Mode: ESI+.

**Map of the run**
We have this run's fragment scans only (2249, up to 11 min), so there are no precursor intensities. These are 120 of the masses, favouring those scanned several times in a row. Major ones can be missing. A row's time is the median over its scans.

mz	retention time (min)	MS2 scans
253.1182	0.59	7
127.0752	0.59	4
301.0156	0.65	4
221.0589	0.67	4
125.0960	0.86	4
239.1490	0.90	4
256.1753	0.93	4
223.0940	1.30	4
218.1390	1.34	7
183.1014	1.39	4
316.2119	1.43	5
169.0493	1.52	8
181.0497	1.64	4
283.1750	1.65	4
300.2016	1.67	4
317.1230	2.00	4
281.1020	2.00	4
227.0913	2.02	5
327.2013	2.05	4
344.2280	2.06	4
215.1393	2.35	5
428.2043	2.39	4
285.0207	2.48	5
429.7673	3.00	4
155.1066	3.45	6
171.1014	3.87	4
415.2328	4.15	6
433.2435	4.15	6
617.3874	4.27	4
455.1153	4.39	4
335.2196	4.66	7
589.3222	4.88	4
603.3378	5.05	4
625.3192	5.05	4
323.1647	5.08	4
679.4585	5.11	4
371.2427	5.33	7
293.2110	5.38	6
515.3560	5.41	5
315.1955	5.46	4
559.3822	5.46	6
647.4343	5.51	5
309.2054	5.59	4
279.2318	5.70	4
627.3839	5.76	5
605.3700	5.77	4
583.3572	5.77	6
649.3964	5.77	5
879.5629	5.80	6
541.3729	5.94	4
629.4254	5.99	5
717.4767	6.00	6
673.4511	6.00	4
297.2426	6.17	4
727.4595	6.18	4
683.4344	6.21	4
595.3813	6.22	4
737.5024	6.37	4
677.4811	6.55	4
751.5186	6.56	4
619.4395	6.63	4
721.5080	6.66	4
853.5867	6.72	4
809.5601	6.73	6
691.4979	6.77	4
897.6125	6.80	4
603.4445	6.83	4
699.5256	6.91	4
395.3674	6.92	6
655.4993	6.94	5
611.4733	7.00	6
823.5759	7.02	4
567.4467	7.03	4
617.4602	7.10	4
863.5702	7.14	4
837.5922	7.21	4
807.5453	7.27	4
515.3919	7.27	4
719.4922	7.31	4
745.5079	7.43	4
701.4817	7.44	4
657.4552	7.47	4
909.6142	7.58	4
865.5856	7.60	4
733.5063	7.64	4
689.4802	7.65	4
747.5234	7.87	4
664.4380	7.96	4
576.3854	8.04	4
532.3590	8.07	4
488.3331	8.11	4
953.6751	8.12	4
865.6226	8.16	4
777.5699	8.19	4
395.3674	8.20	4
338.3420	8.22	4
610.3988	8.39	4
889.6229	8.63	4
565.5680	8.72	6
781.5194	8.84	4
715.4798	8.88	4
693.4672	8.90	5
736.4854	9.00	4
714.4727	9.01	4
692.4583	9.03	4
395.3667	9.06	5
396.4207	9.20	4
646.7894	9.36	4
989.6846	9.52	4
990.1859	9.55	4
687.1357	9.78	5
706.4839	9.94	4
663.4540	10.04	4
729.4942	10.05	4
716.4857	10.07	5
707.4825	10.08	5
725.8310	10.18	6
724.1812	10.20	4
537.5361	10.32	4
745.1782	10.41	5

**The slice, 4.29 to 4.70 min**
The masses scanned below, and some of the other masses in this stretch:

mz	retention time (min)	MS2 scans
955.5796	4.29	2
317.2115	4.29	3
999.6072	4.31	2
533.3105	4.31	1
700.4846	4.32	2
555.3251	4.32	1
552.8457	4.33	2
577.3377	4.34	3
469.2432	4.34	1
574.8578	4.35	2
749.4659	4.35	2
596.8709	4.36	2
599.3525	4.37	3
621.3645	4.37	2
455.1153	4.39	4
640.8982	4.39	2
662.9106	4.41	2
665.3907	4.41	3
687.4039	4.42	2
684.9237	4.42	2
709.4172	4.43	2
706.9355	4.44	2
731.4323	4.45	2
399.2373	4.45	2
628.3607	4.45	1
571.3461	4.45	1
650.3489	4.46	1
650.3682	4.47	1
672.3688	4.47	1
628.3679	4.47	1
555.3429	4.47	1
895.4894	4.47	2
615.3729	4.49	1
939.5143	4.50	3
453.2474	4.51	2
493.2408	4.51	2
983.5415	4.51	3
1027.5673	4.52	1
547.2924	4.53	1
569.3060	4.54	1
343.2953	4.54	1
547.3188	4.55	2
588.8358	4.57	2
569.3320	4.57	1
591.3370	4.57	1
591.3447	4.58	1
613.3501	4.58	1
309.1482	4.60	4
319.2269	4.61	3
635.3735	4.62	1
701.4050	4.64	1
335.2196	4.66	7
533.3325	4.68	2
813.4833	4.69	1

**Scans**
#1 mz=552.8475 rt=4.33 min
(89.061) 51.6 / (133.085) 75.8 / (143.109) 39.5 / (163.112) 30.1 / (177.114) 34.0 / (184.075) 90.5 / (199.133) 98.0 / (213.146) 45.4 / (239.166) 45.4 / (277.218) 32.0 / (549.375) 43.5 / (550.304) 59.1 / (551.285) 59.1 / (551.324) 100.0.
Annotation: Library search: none. No confident formula. Fragments with one fitting formula: 163.112 C11H15O+.

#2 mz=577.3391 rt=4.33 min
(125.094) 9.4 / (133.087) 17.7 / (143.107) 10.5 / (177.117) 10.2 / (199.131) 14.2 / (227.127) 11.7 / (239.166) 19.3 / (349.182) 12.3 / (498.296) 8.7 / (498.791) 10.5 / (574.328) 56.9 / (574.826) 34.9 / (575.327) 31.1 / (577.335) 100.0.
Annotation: Best ion formula, uncertain: C32H49O9+. A better scan would help confirm this.

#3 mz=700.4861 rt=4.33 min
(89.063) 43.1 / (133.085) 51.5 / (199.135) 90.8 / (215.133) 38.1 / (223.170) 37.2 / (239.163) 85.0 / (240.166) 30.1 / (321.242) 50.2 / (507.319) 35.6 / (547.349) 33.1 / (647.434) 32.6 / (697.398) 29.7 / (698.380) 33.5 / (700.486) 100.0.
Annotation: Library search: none. No confident formula.

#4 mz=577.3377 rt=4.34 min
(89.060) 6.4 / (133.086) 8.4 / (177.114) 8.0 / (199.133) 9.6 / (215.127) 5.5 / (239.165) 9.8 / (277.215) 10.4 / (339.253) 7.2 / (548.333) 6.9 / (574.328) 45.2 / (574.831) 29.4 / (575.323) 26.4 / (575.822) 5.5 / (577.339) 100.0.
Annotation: Best ion formula, uncertain: C32H49O9+. A better scan would help confirm this.

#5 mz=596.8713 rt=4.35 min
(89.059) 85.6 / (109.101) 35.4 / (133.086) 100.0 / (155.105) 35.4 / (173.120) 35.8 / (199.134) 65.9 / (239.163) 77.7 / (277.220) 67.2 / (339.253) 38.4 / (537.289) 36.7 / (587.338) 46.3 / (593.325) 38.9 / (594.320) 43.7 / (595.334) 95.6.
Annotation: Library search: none. No confident formula. Fragments with one fitting formula: 109.101 C8H13+.

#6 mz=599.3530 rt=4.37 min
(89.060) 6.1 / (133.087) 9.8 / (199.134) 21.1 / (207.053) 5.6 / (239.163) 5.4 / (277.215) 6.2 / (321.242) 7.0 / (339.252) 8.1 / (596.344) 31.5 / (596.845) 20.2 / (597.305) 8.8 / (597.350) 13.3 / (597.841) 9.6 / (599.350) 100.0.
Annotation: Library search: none. No confident formula. Fragments with one fitting formula: 89.060 C4H9O2+. Possible markers: 89.060 (polyethylene glycol unit).

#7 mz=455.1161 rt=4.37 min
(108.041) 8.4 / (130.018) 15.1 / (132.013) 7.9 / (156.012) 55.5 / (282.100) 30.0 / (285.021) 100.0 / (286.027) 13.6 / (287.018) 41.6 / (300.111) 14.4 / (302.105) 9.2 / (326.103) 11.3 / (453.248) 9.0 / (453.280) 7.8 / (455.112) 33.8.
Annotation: Likely formula C19H23ClN4O5S ([M+H]+, ion C19H24ClN4O5S+).
Possible structures for C19H23ClN4O5S [M+H]+ (probability): O=C(O)CCCCCCCC(=O)Nc1ccc(S(=O)(=O)Nc2ccc(Cl)nn2)cc1 (in silico) 0.18; none of these 0.82

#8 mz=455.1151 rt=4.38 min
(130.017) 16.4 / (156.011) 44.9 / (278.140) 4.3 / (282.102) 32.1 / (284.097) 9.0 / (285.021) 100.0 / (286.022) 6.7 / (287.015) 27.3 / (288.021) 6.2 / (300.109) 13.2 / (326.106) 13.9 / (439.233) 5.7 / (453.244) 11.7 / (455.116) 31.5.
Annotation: Likely formula C19H23ClN4O5S ([M+H]+, ion C19H24ClN4O5S+).
Possible structures for C19H23ClN4O5S [M+H]+ (probability): O=C(O)CCCCCCCC(=O)Nc1ccc(S(=O)(=O)Nc2ccc(Cl)nn2)cc1 (in silico) 0.18; none of these 0.82

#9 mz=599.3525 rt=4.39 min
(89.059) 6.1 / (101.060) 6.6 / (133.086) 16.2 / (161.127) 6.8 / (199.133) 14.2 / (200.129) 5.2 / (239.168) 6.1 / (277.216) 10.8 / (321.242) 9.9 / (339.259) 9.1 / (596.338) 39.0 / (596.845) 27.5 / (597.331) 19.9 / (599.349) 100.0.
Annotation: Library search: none. No confident formula. Fragments with one fitting formula: 101.060 C5H9O2+.

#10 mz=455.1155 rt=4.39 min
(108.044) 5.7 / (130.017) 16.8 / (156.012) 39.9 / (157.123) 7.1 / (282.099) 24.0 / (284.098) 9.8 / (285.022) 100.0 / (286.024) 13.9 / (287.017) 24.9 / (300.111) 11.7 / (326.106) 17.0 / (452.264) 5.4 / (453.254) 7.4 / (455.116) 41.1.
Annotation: Likely formula C19H23ClN4O5S ([M+H]+, ion C19H24ClN4O5S+).
Possible structures for C19H23ClN4O5S [M+H]+ (probability): O=C(O)CCCCCCCC(=O)Nc1ccc(S(=O)(=O)Nc2ccc(Cl)nn2)cc1 (in silico) 0.18; none of these 0.82

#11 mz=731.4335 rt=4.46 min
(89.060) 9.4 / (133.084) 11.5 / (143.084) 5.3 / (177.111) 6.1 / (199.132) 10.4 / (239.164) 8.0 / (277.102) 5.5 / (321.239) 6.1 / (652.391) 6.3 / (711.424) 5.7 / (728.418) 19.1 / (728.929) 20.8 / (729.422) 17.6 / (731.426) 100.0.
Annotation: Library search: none. No confident formula. Fragments with one fitting formula: 89.060 C4H9O2+. Possible markers: 89.060 (polyethylene glycol unit).

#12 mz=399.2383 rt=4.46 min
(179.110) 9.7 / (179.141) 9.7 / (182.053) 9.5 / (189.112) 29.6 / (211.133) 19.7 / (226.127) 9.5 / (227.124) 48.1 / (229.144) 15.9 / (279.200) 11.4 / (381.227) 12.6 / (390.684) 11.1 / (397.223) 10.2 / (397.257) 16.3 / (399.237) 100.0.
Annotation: Best ion formula, uncertain: C21H35O7+. A better scan would help confirm this.

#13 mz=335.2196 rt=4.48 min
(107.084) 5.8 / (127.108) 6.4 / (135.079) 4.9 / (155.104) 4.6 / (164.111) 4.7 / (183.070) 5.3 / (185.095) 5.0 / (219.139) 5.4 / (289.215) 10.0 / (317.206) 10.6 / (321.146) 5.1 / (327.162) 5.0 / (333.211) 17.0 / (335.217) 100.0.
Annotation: Best ion formula, uncertain: C18H32NaO4+. A better scan would help confirm this.

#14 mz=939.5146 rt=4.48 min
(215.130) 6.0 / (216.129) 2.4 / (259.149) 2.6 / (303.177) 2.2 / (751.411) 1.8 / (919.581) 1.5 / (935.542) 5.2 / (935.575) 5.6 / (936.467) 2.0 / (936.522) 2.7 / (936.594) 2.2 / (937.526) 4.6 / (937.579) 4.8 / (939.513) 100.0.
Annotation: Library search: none. No confident formula.

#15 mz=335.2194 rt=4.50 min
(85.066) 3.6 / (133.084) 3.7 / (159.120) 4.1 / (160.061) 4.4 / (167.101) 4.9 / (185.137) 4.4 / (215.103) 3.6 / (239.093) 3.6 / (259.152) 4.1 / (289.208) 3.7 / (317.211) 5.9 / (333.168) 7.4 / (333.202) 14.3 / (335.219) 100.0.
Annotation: Best ion formula, uncertain: C18H32NaO4+. A better scan would help confirm this.

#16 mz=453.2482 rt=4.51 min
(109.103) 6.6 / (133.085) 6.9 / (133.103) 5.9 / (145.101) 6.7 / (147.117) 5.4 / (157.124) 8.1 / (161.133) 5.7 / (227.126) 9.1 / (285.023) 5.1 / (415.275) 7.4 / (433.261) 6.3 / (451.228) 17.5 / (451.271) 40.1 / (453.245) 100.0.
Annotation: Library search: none. No confident formula. Fragments with one fitting formula: 147.117 C11H15+, 145.101 C11H13+.

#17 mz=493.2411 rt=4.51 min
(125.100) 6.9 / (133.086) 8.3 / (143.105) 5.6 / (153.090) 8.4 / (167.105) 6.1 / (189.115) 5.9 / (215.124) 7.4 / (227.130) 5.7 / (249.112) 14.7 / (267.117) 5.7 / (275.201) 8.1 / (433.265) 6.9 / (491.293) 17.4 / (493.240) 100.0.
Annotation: Best ion formula, uncertain: C24H38NaO9+. This ion alone may not settle the call.

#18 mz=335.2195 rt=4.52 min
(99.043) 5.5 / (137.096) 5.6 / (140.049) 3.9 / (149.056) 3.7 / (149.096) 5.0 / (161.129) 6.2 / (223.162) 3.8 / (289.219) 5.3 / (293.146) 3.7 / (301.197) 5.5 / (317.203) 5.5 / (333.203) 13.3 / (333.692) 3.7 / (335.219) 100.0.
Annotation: Best ion formula, uncertain: C18H32NaO4+. A better scan would help confirm this.

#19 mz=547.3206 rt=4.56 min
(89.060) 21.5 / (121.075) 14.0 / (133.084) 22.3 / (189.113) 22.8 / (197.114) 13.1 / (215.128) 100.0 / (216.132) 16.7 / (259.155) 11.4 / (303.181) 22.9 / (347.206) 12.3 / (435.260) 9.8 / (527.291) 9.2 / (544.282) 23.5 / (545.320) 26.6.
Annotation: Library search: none. No confident formula. Fragments with one fitting formula: 89.060 C4H9O2+. Possible markers: 89.060 (polyethylene glycol unit).

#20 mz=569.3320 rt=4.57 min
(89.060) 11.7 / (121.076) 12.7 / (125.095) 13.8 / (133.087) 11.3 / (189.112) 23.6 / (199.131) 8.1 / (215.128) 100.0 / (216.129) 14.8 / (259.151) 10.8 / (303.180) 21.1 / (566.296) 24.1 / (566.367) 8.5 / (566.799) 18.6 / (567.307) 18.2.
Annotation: Best ion formula, uncertain: C30H49O10+. A better scan would help confirm this.

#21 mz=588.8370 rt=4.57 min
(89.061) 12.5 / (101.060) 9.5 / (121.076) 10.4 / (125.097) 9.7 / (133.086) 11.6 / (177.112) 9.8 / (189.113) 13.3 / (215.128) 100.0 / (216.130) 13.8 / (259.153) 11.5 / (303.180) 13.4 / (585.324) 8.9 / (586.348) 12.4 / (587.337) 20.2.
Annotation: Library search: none. No confident formula. Fragments with one fitting formula: 121.076 C7H9N2+, 101.060 C5H9O2+.

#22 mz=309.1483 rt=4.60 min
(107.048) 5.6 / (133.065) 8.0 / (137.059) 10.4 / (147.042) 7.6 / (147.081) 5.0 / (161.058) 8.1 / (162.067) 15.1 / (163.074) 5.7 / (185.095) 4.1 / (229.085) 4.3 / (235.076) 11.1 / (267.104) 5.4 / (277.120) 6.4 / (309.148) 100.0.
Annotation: The ion is C20H21O3+. A better scan would help confirm this.

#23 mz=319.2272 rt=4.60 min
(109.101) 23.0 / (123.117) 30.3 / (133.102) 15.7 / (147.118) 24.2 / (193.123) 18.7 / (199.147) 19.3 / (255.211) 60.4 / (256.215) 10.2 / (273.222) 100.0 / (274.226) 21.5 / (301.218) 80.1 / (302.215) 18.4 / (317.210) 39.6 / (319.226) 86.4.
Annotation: Likely formula C20H30O3 ([M+H]+, ion C20H31O3+).
Possible structures for C20H30O3 [M+H]+ (probability): Steviol, C=C1CC23CCC4C(C)(C(=O)O)CCCC4(C)C2CCC1(O)C3 0.18; 12-Hydroxyabietic acid, CC(C)C1=CC2=CCC3C(C)(C(=O)O)CCCC3(C)C2CC1O 0.04; C=CC1(C)C=C2CCC3C(C)(C(=O)O)CCCC3(C)C2CC1O 0.04; none of these 0.74

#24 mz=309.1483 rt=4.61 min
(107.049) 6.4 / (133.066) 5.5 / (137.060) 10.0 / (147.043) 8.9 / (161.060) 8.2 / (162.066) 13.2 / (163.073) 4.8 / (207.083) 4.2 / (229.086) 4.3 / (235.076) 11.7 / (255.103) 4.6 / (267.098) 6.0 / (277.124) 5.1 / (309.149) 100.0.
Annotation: Likely formula C20H20O3 ([M+H]+, ion C20H21O3+).

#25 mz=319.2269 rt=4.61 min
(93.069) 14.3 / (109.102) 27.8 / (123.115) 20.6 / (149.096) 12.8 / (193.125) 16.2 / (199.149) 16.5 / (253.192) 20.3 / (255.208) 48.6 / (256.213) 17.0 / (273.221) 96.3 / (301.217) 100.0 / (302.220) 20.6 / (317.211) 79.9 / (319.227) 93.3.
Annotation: The ion is C20H31O3+. A better scan would help confirm this.

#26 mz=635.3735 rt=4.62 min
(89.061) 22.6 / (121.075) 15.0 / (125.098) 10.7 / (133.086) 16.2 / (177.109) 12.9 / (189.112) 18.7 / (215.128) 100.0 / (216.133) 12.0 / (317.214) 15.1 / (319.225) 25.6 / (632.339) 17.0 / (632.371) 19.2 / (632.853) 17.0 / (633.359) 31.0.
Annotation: Best ion formula, uncertain: C35H51N6O3S+. The call may need more than this one scan.
Possible structures for C35H50N6O3S [M+H]+ (probability): CC(C)c1nc(CN(C)C(=O)NC(CCN2CCOCC2)C(=O)NC(CCC(N)Cc2ccccc2)Cc2ccccc2)cs1 0.40; none of these 0.60

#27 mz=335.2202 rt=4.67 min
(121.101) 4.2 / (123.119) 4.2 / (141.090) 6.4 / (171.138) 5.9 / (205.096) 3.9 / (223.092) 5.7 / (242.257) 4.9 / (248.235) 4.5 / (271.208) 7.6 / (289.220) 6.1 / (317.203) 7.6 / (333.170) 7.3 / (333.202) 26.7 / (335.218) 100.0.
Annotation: Best ion formula, uncertain: C18H32NaO4+. A better scan would help confirm this.

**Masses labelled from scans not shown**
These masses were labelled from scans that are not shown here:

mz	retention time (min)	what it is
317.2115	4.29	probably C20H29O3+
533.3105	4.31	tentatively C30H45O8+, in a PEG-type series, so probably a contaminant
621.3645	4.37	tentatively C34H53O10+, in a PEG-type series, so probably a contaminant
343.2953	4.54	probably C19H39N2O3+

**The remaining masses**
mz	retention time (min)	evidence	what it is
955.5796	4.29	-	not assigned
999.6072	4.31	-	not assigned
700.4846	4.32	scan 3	not assigned
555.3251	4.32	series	probably a PEG-type polymer or detergent, in a series with steps of C2H4O
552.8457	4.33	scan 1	not assigned
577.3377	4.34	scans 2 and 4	tentatively C32H49O9+, in a PEG-type series, so probably a contaminant
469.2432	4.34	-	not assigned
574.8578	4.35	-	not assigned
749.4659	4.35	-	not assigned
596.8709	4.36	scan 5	not assigned
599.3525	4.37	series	probably a PEG-type polymer or detergent, in a series with steps of C2H4O
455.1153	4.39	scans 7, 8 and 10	probably C19H23ClN4O5S [M+H]+
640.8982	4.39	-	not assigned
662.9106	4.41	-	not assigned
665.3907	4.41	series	probably a PEG-type polymer or detergent, in a series with steps of C2H4O
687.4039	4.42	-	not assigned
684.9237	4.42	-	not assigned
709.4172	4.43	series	probably a PEG-type polymer or detergent, in a series with steps of C2H4O
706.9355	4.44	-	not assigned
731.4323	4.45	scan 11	not assigned
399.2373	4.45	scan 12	tentatively C21H35O7+
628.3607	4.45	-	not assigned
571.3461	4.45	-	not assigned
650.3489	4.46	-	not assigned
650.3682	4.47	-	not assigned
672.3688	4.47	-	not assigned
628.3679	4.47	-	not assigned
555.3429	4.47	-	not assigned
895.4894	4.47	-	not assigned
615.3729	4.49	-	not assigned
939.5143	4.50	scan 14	not assigned
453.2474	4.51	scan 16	not assigned
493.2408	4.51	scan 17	tentatively C24H38NaO9+
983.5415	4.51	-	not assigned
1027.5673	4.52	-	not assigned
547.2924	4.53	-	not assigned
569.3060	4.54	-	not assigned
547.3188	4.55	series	probably a PEG-type polymer or detergent, in a series with steps of C2H4O
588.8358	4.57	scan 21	not assigned
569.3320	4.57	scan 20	tentatively C30H49O10+, in a PEG-type series, so probably a contaminant
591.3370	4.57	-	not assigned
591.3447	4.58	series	probably a PEG-type polymer or detergent, in a series with steps of C2H4O
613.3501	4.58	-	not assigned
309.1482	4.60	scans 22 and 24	probably C20H20O3 [M+H]+
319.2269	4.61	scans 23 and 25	probably C20H30O3 [M+H]+
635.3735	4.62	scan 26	tentatively C35H51N6O3S+
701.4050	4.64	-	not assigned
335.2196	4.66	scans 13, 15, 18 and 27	tentatively C18H32NaO4+
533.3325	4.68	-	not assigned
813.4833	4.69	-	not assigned